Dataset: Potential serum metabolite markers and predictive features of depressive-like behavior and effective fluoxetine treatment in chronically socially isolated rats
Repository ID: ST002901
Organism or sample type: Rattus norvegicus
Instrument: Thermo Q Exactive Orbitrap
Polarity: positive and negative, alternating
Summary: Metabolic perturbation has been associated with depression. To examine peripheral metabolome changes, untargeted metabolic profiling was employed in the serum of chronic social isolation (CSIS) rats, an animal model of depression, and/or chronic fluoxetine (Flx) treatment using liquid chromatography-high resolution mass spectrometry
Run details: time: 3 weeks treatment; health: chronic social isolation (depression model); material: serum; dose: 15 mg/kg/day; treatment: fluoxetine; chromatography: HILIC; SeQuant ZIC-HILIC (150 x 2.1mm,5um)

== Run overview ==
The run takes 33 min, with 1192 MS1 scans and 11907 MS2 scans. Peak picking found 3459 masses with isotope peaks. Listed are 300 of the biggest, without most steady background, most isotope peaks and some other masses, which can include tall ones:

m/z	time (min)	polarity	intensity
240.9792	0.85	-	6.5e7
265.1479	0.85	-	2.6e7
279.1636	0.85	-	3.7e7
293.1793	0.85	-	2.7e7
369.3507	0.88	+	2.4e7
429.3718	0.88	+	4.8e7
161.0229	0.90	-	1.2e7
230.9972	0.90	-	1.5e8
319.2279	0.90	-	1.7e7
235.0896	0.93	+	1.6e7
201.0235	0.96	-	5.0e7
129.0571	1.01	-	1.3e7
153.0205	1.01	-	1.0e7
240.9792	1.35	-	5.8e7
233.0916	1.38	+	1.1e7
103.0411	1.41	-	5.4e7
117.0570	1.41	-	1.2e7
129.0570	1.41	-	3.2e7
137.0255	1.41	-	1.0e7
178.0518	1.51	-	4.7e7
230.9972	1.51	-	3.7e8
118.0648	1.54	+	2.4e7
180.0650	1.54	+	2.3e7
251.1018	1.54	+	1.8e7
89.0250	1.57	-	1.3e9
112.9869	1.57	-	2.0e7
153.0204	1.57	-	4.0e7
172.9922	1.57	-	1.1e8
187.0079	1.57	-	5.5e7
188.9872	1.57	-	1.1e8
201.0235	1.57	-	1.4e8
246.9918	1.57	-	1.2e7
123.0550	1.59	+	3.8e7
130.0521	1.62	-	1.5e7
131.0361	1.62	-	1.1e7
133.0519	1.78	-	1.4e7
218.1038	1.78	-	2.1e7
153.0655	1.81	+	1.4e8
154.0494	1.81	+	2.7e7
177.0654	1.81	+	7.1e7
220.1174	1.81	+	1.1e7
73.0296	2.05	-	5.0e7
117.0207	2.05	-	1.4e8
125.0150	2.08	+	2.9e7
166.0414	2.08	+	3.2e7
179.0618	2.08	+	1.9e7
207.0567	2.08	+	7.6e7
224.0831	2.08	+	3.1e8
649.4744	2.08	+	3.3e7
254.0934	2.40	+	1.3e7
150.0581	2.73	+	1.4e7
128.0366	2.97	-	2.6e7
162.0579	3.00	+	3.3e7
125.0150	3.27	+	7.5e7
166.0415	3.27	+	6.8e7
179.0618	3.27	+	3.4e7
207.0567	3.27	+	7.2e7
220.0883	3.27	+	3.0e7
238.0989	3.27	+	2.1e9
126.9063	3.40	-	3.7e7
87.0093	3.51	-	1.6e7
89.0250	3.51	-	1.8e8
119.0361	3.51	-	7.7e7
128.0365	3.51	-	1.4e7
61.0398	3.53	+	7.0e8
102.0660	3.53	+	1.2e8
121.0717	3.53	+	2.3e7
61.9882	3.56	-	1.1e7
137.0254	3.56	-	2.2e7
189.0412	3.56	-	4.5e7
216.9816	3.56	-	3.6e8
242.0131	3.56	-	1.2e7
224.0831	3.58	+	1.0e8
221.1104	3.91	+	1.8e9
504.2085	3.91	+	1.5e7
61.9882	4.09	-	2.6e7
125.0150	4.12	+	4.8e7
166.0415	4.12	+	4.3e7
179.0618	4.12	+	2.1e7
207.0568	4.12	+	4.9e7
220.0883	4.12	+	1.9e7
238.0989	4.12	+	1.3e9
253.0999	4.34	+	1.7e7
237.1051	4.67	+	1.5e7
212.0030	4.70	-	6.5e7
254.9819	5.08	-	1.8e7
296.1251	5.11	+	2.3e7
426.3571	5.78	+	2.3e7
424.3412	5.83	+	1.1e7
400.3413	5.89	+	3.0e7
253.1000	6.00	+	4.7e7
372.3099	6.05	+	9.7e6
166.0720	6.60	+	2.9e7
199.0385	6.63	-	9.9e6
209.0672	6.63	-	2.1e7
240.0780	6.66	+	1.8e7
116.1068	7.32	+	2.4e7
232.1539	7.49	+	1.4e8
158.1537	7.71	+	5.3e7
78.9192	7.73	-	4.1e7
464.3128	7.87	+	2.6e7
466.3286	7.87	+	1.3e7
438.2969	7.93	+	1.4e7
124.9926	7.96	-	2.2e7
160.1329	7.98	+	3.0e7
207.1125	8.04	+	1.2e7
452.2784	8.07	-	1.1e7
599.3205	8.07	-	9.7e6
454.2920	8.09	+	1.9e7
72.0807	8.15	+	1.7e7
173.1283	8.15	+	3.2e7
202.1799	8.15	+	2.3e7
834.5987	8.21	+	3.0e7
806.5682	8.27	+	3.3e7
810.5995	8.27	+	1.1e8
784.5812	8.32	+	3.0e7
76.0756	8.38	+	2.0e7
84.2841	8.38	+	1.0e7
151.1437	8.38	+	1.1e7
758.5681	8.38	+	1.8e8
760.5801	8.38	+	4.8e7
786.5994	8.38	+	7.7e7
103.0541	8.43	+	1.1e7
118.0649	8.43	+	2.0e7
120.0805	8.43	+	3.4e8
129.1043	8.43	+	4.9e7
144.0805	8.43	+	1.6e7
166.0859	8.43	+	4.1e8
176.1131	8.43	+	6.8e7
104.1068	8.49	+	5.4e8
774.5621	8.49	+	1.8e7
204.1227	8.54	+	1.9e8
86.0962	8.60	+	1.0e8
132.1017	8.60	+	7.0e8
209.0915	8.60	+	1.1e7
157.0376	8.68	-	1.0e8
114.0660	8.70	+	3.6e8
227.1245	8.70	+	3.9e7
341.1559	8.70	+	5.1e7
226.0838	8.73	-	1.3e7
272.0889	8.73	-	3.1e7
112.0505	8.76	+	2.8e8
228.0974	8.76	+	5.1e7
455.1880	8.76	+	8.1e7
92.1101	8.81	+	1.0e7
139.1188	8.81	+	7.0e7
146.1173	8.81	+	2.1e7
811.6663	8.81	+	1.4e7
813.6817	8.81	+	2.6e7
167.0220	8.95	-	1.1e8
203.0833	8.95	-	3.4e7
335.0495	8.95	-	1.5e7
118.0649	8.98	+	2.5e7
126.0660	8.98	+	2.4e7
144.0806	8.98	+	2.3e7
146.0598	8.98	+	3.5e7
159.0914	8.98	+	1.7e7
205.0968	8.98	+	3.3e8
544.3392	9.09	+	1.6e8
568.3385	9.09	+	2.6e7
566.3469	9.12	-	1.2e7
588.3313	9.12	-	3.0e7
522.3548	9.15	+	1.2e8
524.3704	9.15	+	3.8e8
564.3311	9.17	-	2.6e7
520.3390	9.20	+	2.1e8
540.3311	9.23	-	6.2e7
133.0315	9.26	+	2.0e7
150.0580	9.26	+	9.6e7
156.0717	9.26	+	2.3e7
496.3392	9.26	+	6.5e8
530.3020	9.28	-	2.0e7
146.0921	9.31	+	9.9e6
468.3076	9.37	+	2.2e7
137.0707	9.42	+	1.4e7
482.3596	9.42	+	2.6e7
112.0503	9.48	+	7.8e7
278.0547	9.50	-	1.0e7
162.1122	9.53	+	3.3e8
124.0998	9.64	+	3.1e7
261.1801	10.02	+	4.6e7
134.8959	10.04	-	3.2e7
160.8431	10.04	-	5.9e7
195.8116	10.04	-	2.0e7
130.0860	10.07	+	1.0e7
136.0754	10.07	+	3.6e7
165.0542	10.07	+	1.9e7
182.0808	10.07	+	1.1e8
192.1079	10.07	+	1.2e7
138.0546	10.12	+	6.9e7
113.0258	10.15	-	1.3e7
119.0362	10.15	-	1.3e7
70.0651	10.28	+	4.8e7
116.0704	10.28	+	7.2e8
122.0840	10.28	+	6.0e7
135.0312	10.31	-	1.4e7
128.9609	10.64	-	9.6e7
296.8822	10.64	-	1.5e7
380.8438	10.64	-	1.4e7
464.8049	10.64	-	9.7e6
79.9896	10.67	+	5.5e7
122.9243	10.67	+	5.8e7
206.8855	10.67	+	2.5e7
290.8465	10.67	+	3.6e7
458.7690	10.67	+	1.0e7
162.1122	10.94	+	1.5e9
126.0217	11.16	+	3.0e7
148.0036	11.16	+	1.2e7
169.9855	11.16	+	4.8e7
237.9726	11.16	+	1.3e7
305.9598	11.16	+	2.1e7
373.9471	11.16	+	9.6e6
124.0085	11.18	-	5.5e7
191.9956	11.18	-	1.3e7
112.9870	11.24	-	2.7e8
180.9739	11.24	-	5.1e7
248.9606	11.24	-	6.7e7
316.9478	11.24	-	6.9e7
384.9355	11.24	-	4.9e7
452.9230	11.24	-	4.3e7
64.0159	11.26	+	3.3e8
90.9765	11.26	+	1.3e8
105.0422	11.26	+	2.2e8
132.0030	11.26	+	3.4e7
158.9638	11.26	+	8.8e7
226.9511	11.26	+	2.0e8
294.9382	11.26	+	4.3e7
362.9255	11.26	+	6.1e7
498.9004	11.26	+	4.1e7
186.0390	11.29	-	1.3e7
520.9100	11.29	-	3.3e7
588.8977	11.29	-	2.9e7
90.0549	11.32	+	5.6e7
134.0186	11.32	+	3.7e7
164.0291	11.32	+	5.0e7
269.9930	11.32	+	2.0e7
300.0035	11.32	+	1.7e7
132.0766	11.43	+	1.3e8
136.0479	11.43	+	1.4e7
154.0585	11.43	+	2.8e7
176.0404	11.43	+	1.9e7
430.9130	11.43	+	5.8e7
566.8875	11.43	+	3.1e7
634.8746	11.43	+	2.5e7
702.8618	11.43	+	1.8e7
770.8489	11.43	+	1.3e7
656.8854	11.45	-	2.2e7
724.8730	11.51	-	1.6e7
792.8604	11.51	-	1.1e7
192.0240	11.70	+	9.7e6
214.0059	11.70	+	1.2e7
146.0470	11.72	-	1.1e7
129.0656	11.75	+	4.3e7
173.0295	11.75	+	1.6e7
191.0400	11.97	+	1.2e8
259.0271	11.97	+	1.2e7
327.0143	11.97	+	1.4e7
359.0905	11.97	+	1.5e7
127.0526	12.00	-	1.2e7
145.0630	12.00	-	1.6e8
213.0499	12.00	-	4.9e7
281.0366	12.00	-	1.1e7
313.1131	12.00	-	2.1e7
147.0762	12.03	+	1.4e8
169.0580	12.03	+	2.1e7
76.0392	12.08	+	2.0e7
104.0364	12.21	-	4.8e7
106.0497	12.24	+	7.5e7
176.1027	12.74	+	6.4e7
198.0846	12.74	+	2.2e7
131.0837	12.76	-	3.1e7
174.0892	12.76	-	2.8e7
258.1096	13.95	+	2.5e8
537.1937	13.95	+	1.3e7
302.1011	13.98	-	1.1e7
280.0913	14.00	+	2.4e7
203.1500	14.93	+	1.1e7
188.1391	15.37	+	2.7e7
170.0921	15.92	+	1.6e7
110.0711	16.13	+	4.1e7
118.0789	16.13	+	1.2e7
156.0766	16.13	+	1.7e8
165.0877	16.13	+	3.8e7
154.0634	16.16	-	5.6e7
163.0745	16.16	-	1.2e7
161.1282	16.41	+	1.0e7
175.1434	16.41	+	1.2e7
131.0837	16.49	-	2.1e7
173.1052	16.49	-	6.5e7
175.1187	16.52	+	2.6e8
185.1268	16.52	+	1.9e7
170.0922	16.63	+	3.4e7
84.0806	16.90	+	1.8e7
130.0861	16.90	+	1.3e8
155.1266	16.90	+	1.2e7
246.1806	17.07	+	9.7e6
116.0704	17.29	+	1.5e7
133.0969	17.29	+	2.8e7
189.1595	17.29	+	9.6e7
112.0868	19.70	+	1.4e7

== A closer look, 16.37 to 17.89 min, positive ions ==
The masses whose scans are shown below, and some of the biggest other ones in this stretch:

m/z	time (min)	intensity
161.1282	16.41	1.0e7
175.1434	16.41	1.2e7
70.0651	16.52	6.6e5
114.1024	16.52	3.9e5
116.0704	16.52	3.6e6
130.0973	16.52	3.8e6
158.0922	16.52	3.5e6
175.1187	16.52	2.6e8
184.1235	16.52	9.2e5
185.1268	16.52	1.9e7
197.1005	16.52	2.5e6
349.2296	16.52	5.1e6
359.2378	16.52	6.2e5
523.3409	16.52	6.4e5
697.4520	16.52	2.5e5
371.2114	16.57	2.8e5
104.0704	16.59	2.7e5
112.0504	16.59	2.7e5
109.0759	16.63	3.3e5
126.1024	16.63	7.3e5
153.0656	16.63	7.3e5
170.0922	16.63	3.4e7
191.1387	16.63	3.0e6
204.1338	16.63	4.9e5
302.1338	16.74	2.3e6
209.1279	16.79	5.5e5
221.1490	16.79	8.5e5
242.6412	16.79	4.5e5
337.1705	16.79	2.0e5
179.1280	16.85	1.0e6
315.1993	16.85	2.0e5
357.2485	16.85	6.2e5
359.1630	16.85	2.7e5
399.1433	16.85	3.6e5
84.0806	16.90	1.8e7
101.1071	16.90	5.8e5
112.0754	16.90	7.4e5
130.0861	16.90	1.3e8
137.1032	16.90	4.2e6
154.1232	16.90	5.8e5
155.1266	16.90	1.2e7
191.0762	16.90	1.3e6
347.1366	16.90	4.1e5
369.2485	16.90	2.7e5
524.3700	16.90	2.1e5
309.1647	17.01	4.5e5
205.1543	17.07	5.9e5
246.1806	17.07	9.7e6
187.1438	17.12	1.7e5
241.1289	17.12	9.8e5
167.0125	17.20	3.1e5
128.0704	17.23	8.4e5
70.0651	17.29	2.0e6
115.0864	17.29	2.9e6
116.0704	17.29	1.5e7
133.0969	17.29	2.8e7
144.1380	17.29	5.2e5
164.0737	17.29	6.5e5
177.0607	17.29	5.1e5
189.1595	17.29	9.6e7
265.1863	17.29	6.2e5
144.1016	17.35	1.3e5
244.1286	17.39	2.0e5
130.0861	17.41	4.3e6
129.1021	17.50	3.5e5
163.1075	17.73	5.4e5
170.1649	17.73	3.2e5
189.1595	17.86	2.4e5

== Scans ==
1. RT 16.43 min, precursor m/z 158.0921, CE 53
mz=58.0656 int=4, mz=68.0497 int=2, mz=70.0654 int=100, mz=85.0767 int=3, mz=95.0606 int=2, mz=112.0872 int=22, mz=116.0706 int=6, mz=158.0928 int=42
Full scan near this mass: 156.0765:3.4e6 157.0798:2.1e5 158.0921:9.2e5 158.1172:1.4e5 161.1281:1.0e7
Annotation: C6H12N3O2+; most likely C6H11N3O2 as [M+H]+. No structure assigned. Confidence 0.96. Likely class: Carboxylic acids and derivatives.
Assigned peaks:
- m/z 58.0656 C3H8N+ (C3H4N2O2 lost)
- m/z 70.0654 C4H8N+ (C2H4N2O2 lost)
- m/z 112.0872 C5H10N3+ (CH2O2 lost)
- m/z 116.0706 C5H10NO2+ (CH2N2 lost)
- m/z 158.0928 C6H12N3O2+ (precursor)
Chance of each structure for C6H11N3O2 [M+H]+:
- 2-amino-5-(cyanoamino)pentanoic acid, N#CNCCCC(N)C(=O)O (0.30)
- NC1=NCCCC(C(=O)O)N1 (0.23)
- 2-amino-2-(propyliminomethylimino)acetic acid, CCCN=CN=C(N)C(=O)O (0.04)
- something else (0.43)

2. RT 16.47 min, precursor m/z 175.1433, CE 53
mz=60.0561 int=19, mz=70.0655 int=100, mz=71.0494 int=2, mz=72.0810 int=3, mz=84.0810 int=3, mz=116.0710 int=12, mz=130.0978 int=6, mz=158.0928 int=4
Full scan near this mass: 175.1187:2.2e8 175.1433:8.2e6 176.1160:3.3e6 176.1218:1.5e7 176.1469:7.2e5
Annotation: Ion formula C8H19N2O2+; adduct and structure open. Confidence 1.00.
Assigned peaks:
- m/z 70.0655 C4H8N+ (C4H11NO2 lost)
- m/z 116.0710 C5H10NO2+ (C3H9N lost)

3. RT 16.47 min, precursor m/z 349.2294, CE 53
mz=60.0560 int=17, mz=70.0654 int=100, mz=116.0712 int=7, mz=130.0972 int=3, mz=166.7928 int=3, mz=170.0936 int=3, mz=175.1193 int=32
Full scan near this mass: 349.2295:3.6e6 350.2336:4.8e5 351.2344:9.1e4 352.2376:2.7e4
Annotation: Ion formula C12H29N8O4+; adduct and structure open. Confidence 0.99.
Assigned peaks:
- m/z 70.0654 C4H8N+
- m/z 116.0712 C5H10NO2+
- m/z 175.1193 C6H15N4O2+ (C6H14N4O2 lost)

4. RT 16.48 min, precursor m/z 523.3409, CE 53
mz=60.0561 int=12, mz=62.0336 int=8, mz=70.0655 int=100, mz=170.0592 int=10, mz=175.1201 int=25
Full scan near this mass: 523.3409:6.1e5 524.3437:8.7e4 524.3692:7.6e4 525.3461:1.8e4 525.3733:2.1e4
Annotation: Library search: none. Tentative formulas, best first: C27H48N4O4P+, score 0.20.

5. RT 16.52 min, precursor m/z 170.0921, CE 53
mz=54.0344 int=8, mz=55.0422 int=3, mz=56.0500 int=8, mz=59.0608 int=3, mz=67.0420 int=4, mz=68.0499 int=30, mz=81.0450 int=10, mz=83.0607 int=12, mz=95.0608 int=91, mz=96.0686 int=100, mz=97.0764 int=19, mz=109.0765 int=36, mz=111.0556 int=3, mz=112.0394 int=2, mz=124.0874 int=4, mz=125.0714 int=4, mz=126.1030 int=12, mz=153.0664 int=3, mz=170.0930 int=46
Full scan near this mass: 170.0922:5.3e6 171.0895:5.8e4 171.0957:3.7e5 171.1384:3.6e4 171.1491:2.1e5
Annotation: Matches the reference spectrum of 3-methylhistidine. Formula C7H11N3O2, ion [M+H]+, structure Cn1cncc1CC(N)C(=O)O. Alternative with the same formula: 1-Methyl-L-histidine (Cn1cnc(CC(N)C(=O)O)c1).
Assigned peaks:
- m/z 54.0344 C3H4N+ (C4H8N2O2 lost)
- m/z 56.0500 C3H6N+ (C4H6N2O2 lost)
- m/z 68.0499 C4H6N+ (C3H6N2O2 lost)
- m/z 81.0450 C4H5N2+ (C3H7NO2 lost)
- m/z 83.0607 C4H7N2+ (C3H5NO2 lost)
- m/z 95.0608 C5H7N2+ (C2H5NO2 lost)
- m/z 97.0764 C5H9N2+ (C2H3NO2 lost)
- m/z 109.0765 C6H9N2+ (CH3NO2 lost)
- m/z 125.0714 C6H9N2O+ (CH3NO lost)
- m/z 126.1030 C6H12N3+ (CO2 lost)
- m/z 153.0664 C7H9N2O2+ (NH3 lost)
- m/z 170.0930 C7H12N3O2+ (precursor)

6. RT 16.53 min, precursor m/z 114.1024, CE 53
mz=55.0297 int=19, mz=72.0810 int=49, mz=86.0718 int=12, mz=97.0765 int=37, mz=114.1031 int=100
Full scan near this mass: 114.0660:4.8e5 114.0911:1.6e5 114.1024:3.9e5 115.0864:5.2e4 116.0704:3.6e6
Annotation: C5H12N3+; most likely C5H11N3 as [M+H]+. No structure assigned. Confidence 0.94.
Assigned peaks:
- m/z 55.0297 C2H3N2+ (C3H9N lost)
- m/z 72.0810 C4H10N+ (CH2N2 lost)
- m/z 86.0718 C3H8N3+ (C2H4 lost)
- m/z 97.0765 C5H9N2+ (NH3 lost)
- m/z 114.1031 C5H12N3+ (precursor)
Chance of each structure for C5H11N3 [M+H]+:
- pyrrolidine-1-carboximidamide, N=C(N)N1CCCC1 (0.45)
- 4,5,6,7-tetrahydro-1H-1,3-diazepin-2-amine, NC1=NCCCCN1 (0.04)
- something else (0.51)

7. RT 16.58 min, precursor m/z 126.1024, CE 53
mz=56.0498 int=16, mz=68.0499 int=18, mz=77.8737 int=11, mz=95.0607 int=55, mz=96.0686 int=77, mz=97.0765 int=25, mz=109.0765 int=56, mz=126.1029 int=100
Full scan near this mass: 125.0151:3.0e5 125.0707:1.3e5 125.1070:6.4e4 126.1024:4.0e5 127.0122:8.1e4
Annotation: Elutes with scan 5, whose fragments include this mass, so it may be a piece broken off in the ion source. Going by this scan only: Putatively 3-methylhistamine (C6H11N3, [M+H]+): Cn1cncc1CCN.
Assigned peaks:
- m/z 56.0498 C3H6N+ (C3H6N2 lost)
- m/z 68.0499 C4H6N+ (C2H6N2 lost)
- m/z 95.0607 C5H7N2+ (CH5N lost)
- m/z 97.0765 C5H9N2+ (CH3N lost)
- m/z 109.0765 C6H9N2+ (NH3 lost)
- m/z 126.1029 C6H12N3+ (precursor)

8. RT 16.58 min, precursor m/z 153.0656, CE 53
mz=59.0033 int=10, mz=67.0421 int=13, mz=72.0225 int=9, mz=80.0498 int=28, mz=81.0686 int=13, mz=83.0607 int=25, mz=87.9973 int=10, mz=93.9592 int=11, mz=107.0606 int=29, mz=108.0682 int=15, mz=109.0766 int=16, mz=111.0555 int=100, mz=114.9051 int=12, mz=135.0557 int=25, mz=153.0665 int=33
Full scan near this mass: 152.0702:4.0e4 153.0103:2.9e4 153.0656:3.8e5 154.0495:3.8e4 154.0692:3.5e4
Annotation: Comes out with scan 5, and together they fit one molecule, C7H11N3O2, as [M+H]+ there and [M+H-NH3]+ here. So this ion is probably C7H9N2O2+.
Assigned peaks:
- m/z 80.0498 C5H6N+ (C2H3NO2 lost)
- m/z 83.0607 C4H7N2+ (C3H2O2 lost)
- m/z 107.0606 C6H7N2+ (CH2O2 lost)
- m/z 108.0682 C6H8N2+•
- m/z 109.0766 C6H9N2+ (CO2 lost)
- m/z 111.0555 C5H7N2O+ (C2H2O lost)
- m/z 135.0557 C7H7N2O+ (H2O lost)
- m/z 153.0665 C7H9N2O2+ (precursor)

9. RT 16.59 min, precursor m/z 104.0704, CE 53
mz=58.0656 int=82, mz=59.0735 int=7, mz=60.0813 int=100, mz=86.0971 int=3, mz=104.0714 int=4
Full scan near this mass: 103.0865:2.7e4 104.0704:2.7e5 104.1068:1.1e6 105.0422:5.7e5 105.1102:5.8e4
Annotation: C4H10NO2+; most likely C4H9NO2 as [M+H]+. No structure assigned. Confidence 0.74. The spectrum may be mixed.
Assigned peaks:
- m/z 58.0656 C3H8N+ (CH2O2 lost)
- m/z 60.0813 C3H10N+ (CO2 lost)
- m/z 104.0714 C4H10NO2+ (precursor)

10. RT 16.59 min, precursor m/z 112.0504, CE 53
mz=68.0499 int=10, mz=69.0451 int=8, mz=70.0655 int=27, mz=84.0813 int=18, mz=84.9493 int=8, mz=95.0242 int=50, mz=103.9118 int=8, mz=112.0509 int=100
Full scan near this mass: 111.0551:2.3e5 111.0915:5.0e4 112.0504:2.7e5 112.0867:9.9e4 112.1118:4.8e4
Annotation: [M+H]+ of C4H5N3O; a weak lead is Cytosine, N=c1ccnc(O)[nH]1 or something close to it.

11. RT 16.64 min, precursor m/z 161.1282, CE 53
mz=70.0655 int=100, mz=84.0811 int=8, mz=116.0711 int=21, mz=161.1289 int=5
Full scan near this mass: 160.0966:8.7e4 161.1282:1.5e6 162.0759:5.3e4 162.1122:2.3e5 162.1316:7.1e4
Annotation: Ion formula C7H17N2O2+; adduct and structure open. Confidence 1.00.
Assigned peaks:
- m/z 70.0655 C4H8N+ (C3H9NO2 lost)
- m/z 84.0811 C5H10N+ (C2H7NO2 lost)
- m/z 116.0711 C5H10NO2+ (C2H7N lost)
- m/z 161.1289 C7H17N2O2+ (precursor)

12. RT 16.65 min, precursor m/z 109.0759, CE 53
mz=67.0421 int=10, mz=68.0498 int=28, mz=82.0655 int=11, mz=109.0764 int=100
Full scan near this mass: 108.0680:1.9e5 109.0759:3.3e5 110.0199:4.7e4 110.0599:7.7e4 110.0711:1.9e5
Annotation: Comes out with scan 5, whose fragments include this mass, so it may be a piece formed before the scan. From this scan alone: Ion formula C6H9N2+; adduct and structure open. Confidence 1.00.
Assigned peaks:
- m/z 68.0498 C4H6N+ (C2H3N lost)
- m/z 82.0655 C5H8N+ (HCN lost)
- m/z 109.0764 C6H9N2+ (precursor)

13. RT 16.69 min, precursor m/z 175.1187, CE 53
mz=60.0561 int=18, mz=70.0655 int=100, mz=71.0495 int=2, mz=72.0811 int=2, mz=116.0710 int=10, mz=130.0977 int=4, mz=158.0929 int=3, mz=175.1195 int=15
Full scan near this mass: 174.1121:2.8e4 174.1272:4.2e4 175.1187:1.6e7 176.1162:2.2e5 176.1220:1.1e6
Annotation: [M+H]+ of Arginine (C6H14N4O2); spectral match. N=C(N)NCCCC(N)C(=O)O A positional isomer or stereoisomer could give the same spectrum.
Assigned peaks:
- m/z 70.0655 C4H8N+ (C2H7N3O2 lost)
- m/z 71.0495 C4H7O+ (C2H8N4O lost)
- m/z 72.0811 C4H10N+ (C2H5N3O2 lost)
- m/z 116.0710 C5H10NO2+ (*CCCC(N)C(=O)O)
- m/z 130.0977 C5H12N3O+ (CH3NO lost)
- m/z 175.1195 C6H15N4O2+ (precursor)

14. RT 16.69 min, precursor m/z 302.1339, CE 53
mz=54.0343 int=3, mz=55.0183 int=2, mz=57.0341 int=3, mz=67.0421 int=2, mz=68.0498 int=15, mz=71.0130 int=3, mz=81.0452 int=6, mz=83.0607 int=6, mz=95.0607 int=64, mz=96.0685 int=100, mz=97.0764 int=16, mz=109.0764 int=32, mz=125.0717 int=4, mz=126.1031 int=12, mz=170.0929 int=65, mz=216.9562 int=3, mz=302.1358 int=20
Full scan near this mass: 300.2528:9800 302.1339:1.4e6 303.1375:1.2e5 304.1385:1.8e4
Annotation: Ion formula C12H20N3O6+; adduct and structure open. Confidence 0.99.
Assigned peaks:
- m/z 68.0498 C4H6N+
- m/z 81.0452 C4H5N2+
- m/z 83.0607 C4H7N2+
- m/z 95.0607 C5H7N2+
- m/z 97.0764 C5H9N2+
- m/z 109.0764 C6H9N2+ (C6H11NO6 lost)
- m/z 125.0717 C6H9N2O+ (C6H11NO5 lost)
- m/z 126.1031 C6H12N3+ (C6H8O6 lost)
- m/z 170.0929 C7H12N3O2+ (C5H8O4 lost)
- m/z 302.1358 C12H20N3O6+ (precursor)
Chance of each structure:
- C[n+]1cc(CC(N)C(=O)O)n(C2OC(CO)C(O)C2O)c1 as [M]+ (0.20)
- Cn1cncc1CC(NC1OC(CO)C(O)C1O)C(=O)O as [M+H]+ (in silico) (0.16)
- something else (0.64)

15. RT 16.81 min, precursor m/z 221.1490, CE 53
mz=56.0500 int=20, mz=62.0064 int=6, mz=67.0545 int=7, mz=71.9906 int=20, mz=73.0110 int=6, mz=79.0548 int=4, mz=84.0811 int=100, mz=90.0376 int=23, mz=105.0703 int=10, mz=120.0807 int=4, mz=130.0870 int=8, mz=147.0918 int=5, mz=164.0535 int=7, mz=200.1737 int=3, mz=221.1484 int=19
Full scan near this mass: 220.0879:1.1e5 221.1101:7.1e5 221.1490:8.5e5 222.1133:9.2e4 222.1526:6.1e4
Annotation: C9H21N2O4+; most likely C9H20N2O4 as [M+H]+. No structure assigned. Confidence 0.97.
Assigned peaks:
- m/z 56.0500 C3H6N+ (C6H15NO4 lost)
- m/z 67.0545 C5H7+
- m/z 84.0811 C5H10N+ (C4H11NO4 lost)
- m/z 105.0703 C8H9+
- m/z 120.0807 C8H10N+
- m/z 130.0870 C6H12NO2+ (C3H9NO2 lost)
- m/z 221.1484 C9H21N2O4+ (precursor)
Chance of each structure for C9H20N2O4 [M+H]+:
- CC(NCCCCC(N)C(=O)O)C(O)O (0.30)
- CC(NC(CCCCN)C(=O)O)C(O)O (0.11)
- 2-amino-6-(2,3-dihydroxypropylamino)hexanoic acid, NC(CCCCNCC(O)CO)C(=O)O (0.04)
- 6-amino-2-(2,3-dihydroxypropylamino)hexanoic acid, NCCCCC(NCC(O)CO)C(=O)O (0.03)
- something else (0.52)

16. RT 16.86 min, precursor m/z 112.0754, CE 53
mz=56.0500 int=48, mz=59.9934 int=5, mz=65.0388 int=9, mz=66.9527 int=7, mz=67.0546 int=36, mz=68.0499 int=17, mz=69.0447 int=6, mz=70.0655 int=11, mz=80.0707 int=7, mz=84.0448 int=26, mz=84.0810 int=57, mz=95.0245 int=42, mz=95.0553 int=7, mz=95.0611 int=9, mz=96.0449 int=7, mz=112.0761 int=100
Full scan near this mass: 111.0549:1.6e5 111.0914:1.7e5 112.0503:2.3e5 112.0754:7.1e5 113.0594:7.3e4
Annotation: Ion formula C6H10NO+; adduct and structure open. Confidence 1.00.
Assigned peaks:
- m/z 56.0500 C3H6N+ (C3H4O lost)
- m/z 65.0388 C5H5+ (CH5NO lost)
- m/z 67.0546 C5H7+ (CH3NO lost)
- m/z 68.0499 C4H6N+ (C2H4O lost)
- m/z 70.0655 C4H8N+ (C2H2O lost)
- m/z 84.0448 C4H6NO+ (C2H4 lost)
- m/z 84.0810 C5H10N+ (CO lost)
- m/z 96.0449 C5H6NO+ (CH4 lost)
- m/z 112.0761 C6H10NO+ (precursor)
Chance of each structure:
- 2,3,4,5-tetrahydropyridine-6-carbaldehyde, O=CC1=NCCCC1 as [M+H]+ (0.13)
- cycloleucine, NC1(C(=O)O)CCCC1 as [M+H-H2O]+ (0.05)
- 2,3,4,5-tetrahydropyridine-5-carbaldehyde, O=CC1C=NCCC1 as [M+H]+ (0.05)
- something else (0.77)

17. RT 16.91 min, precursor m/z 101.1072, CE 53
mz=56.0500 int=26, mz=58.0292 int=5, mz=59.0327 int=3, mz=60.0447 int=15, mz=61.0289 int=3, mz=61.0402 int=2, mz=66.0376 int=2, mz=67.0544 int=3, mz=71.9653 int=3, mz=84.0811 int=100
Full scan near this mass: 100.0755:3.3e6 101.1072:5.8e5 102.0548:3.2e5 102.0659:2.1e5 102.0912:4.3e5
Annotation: C5H13N2+; most likely C5H12N2 as [M+H]+. No structure assigned. Confidence 0.96.
Assigned peaks:
- m/z 56.0500 C3H6N+ (C2H7N lost)
- m/z 84.0811 C5H10N+ (NH3 lost)
Chance of each structure for C5H12N2 [M+H]+:
- piperidin-4-amine, NC1CCNCC1 (0.08)
- NCC1CCCN1 (0.06)
- something else (0.86)

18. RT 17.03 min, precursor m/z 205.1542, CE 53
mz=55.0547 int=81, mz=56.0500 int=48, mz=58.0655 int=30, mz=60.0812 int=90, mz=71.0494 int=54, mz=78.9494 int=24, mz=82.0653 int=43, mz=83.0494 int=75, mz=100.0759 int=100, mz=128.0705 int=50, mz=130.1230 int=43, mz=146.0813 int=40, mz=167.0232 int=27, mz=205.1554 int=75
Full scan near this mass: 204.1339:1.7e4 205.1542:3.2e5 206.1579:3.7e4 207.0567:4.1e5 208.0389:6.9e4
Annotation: Ion formula C9H21N2O3+; adduct and structure open. Confidence 1.00.
Assigned peaks:
- m/z 55.0547 C4H7+ (C5H14N2O3 lost)
- m/z 56.0500 C3H6N+ (C6H15NO3 lost)
- m/z 58.0655 C3H8N+ (C6H13NO3 lost)
- m/z 60.0812 C3H10N+ (C6H11NO3 lost)
- m/z 71.0494 C4H7O+ (C5H14N2O2 lost)
- m/z 82.0653 C5H8N+
- m/z 83.0494 C5H7O+
- m/z 100.0759 C5H10NO+ (C4H11NO2 lost)
- m/z 128.0705 C6H10NO2+
- m/z 130.1230 C7H16NO+ (C2H5NO2 lost)
- m/z 146.0813 C6H12NO3+ (C3H9N lost)
- m/z 205.1554 C9H21N2O3+ (precursor)

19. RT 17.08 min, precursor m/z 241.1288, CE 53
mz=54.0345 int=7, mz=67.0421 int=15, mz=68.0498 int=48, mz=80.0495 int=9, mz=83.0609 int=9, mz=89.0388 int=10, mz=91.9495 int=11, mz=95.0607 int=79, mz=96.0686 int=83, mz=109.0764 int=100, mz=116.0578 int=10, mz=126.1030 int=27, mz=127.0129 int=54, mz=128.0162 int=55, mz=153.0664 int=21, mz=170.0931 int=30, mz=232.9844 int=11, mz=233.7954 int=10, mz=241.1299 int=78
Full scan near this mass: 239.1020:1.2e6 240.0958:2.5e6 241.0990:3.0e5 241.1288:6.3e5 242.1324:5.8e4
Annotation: Formula C10H16N4O3, ion [M+H]+. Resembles Anserine (Cn1cncc1CC(NC(=O)CCN)C(=O)O) but not peak for peak; possibly an isomer.
Assigned peaks:
- m/z 54.0345 C3H4N+ (C7H13N3O3 lost)
- m/z 68.0498 C4H6N+ (C6H11N3O3 lost)
- m/z 80.0495 C5H6N+ (C5H11N3O3 lost)
- m/z 83.0609 C4H7N2+ (C6H10N2O3 lost)
- m/z 95.0607 C5H7N2+ (C5H10N2O3 lost)
- m/z 109.0764 C6H9N2+ (C4H8N2O3 lost)
- m/z 126.1030 C6H12N3+ (C4H5NO3 lost)
- m/z 153.0664 C7H9N2O2+ (C3H8N2O lost)
- m/z 170.0931 C7H12N3O2+ (C3H5NO lost)
- m/z 241.1299 C10H17N4O3+ (precursor)

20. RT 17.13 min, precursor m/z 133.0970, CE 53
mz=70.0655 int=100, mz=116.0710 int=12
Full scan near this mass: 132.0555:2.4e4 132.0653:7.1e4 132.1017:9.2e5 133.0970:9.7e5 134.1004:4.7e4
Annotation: [M+H]+ of C5H12N2O2, probably Ornithine, NCCCC(N)C(=O)O. Confidence 0.83.
Assigned peaks:
- m/z 70.0655 C4H8N+ (CH5NO2 lost)
- m/z 116.0710 C5H10NO2+ (NH3 lost)
Chance of each structure for C5H12N2O2 [M+H]+:
- Ornithine, NCCCC(N)C(=O)O (0.83)
- something else (0.17)

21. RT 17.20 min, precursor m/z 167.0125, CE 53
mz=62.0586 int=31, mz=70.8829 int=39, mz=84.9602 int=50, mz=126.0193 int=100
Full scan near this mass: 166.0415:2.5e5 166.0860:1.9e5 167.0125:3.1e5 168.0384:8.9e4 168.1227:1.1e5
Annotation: Reads as inorganic or metal-containing ion. This scan alone may not settle the call. Confidence 0.78.

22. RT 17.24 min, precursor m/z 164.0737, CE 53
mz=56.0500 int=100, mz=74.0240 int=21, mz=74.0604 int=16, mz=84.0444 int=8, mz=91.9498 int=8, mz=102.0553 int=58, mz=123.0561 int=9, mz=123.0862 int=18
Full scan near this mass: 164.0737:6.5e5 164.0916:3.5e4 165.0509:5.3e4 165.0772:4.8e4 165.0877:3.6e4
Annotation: [M]+, C6H14NO2S, C[S+](C)CCC(N)C(=O)O, S-methylmethionine [level 2] No standard was run, so an isomer is possible.
Assigned peaks:
- m/z 56.0500 C3H6N+ (C3H8O2S lost)
- m/z 74.0240 C2H4NO2+ (C4H10S lost)
- m/z 74.0604 C3H8NO+ (C3H6OS lost)
- m/z 84.0444 C4H6NO+
- m/z 102.0553 C4H8NO2+ (*CCC(N)C(=O)O)

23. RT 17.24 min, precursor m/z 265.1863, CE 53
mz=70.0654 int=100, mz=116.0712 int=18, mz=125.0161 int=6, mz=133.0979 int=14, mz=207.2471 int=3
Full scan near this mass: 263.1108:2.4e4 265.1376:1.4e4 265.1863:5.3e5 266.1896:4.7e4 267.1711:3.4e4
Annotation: Appears at about the same time as scan 20, and the two masses fit one molecule, C5H12N2O2, as [M+H]+ there and [2M+H]+ here. That would make the ion C10H25N4O4+.
Assigned peaks:
- m/z 70.0654 C4H8N+ (C6H17N3O4 lost)
- m/z 116.0712 C5H10NO2+ (C5H15N3O2 lost)
- m/z 133.0979 C5H13N2O2+ (C5H12N2O2 lost)

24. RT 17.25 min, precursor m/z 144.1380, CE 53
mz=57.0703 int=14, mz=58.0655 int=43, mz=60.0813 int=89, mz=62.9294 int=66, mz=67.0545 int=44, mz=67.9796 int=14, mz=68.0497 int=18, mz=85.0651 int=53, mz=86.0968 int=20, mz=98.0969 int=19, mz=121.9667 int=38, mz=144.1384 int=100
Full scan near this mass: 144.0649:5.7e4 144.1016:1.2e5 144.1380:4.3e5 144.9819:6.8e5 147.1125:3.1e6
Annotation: Ion formula C8H18NO+; adduct and structure open. Confidence 1.00.
Assigned peaks:
- m/z 57.0703 C4H9+ (C4H9NO lost)
- m/z 58.0655 C3H8N+ (C5H10O lost)
- m/z 60.0813 C3H10N+ (C5H8O lost)
- m/z 67.0545 C5H7+
- m/z 68.0497 C4H6N+
- m/z 85.0651 C5H9O+ (C3H9N lost)
- m/z 86.0968 C5H12N+ (C3H6O lost)
- m/z 98.0969 C6H12N+ (C2H6O lost)
- m/z 144.1384 C8H18NO+ (precursor)
Chance of each structure for C8H18NO [M]+:
- N,N,N-trimethyl-N-(4-oxopentyl)ammonium, CC(=O)CCC[N+](C)(C)C (0.08)
- C=C(C)C(O)C[N+](C)(C)C (in silico) (0.06)
- (2-cyclopropyl-2-hydroxyethyl)-trimethylazanium, C[N+](C)(C)CC(O)C1CC1 (0.05)
- CC=CC(O)C[N+](C)(C)C (in silico) (0.05)
- trimethyl(5-oxopentyl)azanium, C[N+](C)(C)CCCCC=O (0.03)
- something else (0.73)

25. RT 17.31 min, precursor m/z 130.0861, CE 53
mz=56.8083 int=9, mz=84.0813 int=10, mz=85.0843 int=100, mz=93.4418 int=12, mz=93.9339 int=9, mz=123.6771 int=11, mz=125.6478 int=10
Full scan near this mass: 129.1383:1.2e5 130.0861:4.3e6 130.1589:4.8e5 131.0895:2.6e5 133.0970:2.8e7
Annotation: Ion formula C6H12NO2+; adduct and structure open. Some main peaks are unassigned, so the spectrum may be mixed.

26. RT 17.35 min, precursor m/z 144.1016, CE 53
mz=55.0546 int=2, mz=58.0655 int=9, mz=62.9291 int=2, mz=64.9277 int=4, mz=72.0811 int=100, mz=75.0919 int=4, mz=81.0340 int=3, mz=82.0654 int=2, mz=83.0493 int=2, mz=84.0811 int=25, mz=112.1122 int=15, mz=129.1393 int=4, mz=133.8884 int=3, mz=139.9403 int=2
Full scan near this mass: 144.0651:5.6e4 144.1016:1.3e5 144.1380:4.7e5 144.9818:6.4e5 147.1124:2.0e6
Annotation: Ion formula C7H14NO2+; adduct and structure open. Confidence 1.00.
Assigned peaks:
- m/z 58.0655 C3H8N+ (C4H6O2 lost)
- m/z 72.0811 C4H10N+ (C3H4O2 lost)
- m/z 84.0811 C5H10N+ (C2H4O2 lost)

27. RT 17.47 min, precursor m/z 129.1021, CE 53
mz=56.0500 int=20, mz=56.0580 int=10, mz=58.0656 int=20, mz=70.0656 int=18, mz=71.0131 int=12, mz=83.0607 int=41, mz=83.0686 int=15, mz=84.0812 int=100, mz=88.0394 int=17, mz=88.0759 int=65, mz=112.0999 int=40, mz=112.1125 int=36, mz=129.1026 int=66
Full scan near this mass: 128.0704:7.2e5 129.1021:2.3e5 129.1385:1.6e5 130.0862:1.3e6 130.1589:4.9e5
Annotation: Ion formula C6H13N2O+; adduct and structure open. Confidence 1.00.
Assigned peaks:
- m/z 56.0500 C3H6N+ (C3H7NO lost)
- m/z 58.0656 C3H8N+ (C3H5NO lost)
- m/z 70.0656 C4H8N+ (C2H5NO lost)
- m/z 83.0607 C4H7N2+ (C2H6O lost)
- m/z 84.0812 C5H10N+ (CH3NO lost)
- m/z 88.0759 C4H10NO+ (C2H3N lost)
- m/z 129.1026 C6H13N2O+ (precursor)

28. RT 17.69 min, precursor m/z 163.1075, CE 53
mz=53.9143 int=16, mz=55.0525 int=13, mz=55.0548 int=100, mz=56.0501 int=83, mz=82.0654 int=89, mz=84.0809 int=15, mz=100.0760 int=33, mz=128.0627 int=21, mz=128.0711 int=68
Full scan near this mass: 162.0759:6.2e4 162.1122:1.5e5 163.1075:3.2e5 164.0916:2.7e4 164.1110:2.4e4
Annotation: Level 3: C6H14N2O3 | [M+H]+ | 5-hydroxylysine or isomer | NCC(O)CCC(N)C(=O)O.
Assigned peaks:
- m/z 55.0548 C4H7+ (C2H8N2O3 lost)
- m/z 56.0501 C3H6N+ (C3H9NO3 lost)
- m/z 82.0654 C5H8N+
- m/z 84.0809 C5H10N+ (CH5NO3 lost)
- m/z 100.0760 C5H10NO+ (CH5NO2 lost)
- m/z 128.0711 C6H10NO2+ (H2O + NH3 lost)

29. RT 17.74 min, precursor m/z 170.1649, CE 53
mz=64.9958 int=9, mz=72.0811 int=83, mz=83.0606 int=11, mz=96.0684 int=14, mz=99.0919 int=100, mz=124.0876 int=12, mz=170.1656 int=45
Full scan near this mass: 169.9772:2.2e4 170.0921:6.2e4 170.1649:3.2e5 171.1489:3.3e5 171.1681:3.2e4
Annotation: Ion formula C9H20N3+; adduct and structure open. Confidence 1.00.
Assigned peaks:
- m/z 72.0811 C4H10N+ (C5H10N2 lost)
- m/z 83.0606 C4H7N2+ (C5H13N lost)
- m/z 99.0919 C5H11N2+ (C4H9N lost)
- m/z 170.1656 C9H20N3+ (precursor)

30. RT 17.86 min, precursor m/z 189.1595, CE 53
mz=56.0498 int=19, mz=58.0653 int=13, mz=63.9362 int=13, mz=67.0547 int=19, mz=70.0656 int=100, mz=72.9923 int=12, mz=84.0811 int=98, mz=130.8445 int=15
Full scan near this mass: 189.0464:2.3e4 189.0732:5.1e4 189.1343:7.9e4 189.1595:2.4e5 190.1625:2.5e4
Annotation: Ion formula C9H21N2O2+; adduct and structure open. Confidence 1.00.
Assigned peaks:
- m/z 56.0498 C3H6N+ (C6H15NO2 lost)
- m/z 58.0653 C3H8N+ (C6H13NO2 lost)
- m/z 67.0547 C5H7+
- m/z 70.0656 C4H8N+ (C5H13NO2 lost)
- m/z 84.0811 C5H10N+ (C4H11NO2 lost)

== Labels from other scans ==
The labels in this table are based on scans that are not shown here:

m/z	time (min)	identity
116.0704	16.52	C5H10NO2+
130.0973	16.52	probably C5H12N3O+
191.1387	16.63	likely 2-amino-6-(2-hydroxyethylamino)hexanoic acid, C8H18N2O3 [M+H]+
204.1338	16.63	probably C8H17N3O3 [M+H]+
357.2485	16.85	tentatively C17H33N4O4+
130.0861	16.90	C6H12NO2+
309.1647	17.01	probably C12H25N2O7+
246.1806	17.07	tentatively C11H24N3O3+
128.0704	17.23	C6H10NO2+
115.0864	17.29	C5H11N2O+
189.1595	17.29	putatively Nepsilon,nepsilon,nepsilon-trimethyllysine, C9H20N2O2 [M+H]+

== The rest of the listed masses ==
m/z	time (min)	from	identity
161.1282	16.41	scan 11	C7H17N2O2+
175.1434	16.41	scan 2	C8H19N2O2+
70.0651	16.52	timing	probably an in-source fragment of the molecule that gives 175.1187 (putatively Arginine)
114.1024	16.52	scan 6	probably C5H11N3 [M+H]+
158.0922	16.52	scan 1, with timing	probably [M+H-NH3]+ of the molecule that gives 175.1187 (putatively Arginine)
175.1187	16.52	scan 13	putatively Arginine, C6H14N4O2 [M+H]+
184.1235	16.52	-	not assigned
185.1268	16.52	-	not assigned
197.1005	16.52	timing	probably [M+Na]+ of the molecule that gives 175.1187 (putatively Arginine)
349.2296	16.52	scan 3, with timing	probably [2M+H]+ of the molecule that gives 175.1187 (putatively Arginine)
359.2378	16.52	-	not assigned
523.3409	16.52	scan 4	not assigned
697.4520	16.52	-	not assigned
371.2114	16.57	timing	probably [2M+Na]+ of the molecule that gives 175.1187 (putatively Arginine)
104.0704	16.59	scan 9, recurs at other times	probably C4H9NO2 [M+H]+ (the spectrum may be mixed) (perhaps background, or a peak's tail)
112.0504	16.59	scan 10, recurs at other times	tentatively Cytosine or an isomer, C4H5N3O [M+H]+ (perhaps background, or a peak's tail)
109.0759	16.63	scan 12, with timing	C6H9N2+, probably an in-source fragment of the molecule that gives 170.0922 (putatively 3-methylhistidine or an isomer)
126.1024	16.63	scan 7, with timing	putatively 3-methylhistamine, C6H11N3 [M+H]+, though it may just be an in-source fragment of the molecule that gives 170.0922 (putatively 3-methylhistidine or an isomer)
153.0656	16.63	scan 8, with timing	probably [M+H-NH3]+ of the molecule that gives 170.0922 (putatively 3-methylhistidine or an isomer)
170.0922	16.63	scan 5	putatively 3-methylhistidine or an isomer, C7H11N3O2 [M+H]+
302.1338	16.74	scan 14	C12H20N3O6+
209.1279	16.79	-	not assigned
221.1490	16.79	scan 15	probably C9H20N2O4 [M+H]+
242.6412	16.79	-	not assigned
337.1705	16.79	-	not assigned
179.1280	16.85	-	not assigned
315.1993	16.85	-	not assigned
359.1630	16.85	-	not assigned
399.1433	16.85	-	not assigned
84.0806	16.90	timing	probably [M+H-NH3]+ of the molecule that gives 101.1071 (C5H12N2)
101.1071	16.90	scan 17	probably C5H12N2 [M+H]+
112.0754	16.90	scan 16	C6H10NO+
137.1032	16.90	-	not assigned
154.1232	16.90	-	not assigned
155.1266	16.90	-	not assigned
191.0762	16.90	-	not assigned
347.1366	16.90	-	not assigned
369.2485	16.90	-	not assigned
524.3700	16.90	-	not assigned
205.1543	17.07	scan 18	C9H21N2O3+
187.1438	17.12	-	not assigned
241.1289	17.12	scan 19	tentatively Anserine or an isomer, C10H16N4O3 [M+H]+
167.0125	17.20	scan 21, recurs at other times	probably an inorganic or metal-containing ion (perhaps background, or a peak's tail)
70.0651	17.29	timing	probably an in-source fragment of the molecule that gives 133.0969 (likely Ornithine)
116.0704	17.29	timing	probably [M+H-NH3]+ of the molecule that gives 133.0969 (likely Ornithine)
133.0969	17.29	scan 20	likely Ornithine, C5H12N2O2 [M+H]+
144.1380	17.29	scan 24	C8H18NO+
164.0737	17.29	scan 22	putatively S-methylmethionine, C6H14NO2S [M]+
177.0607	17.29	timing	probably [M+2Na-H]+ of the molecule that gives 133.0969 (likely Ornithine)
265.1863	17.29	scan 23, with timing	probably [2M+H]+ of the molecule that gives 133.0969 (likely Ornithine)
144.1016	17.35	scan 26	C7H14NO2+
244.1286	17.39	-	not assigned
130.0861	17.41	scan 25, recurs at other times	probably C6H12NO2+ (the spectrum may be mixed) (perhaps background, or a peak's tail)
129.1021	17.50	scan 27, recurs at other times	C6H13N2O+ (perhaps background, or a peak's tail)
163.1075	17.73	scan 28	tentatively 5-hydroxylysine or an isomer, C6H14N2O3 [M+H]+
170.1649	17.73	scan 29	C9H20N3+
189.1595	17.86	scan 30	C9H21N2O2+

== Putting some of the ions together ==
- At 16.52 min, 6 masses probably come from one molecule, putatively Arginine (C6H14N4O2): 175.1187 [M+H]+, 197.1005 [M+Na]+, 349.2296 [2M+H]+, 371.2114 [2M+Na]+, 158.0922 [M+H-NH3]+ and 70.0651 fragment.
- At 16.63 min, 3 masses probably come from one molecule, putatively 3-methylhistidine or an isomer (C7H11N3O2): 170.0922 [M+H]+, 153.0656 [M+H-NH3]+ and 109.0759 fragment.
- At 16.90 min, 2 masses probably come from one molecule, C5H12N2: 101.1071 [M+H]+ and 84.0806 [M+H-NH3]+.
- At 17.29 min, 5 masses probably come from one molecule, likely Ornithine (C5H12N2O2): 133.0969 [M+H]+, 177.0607 [M+2Na-H]+, 265.1863 [2M+H]+, 116.0704 [M+H-NH3]+ and 70.0651 fragment.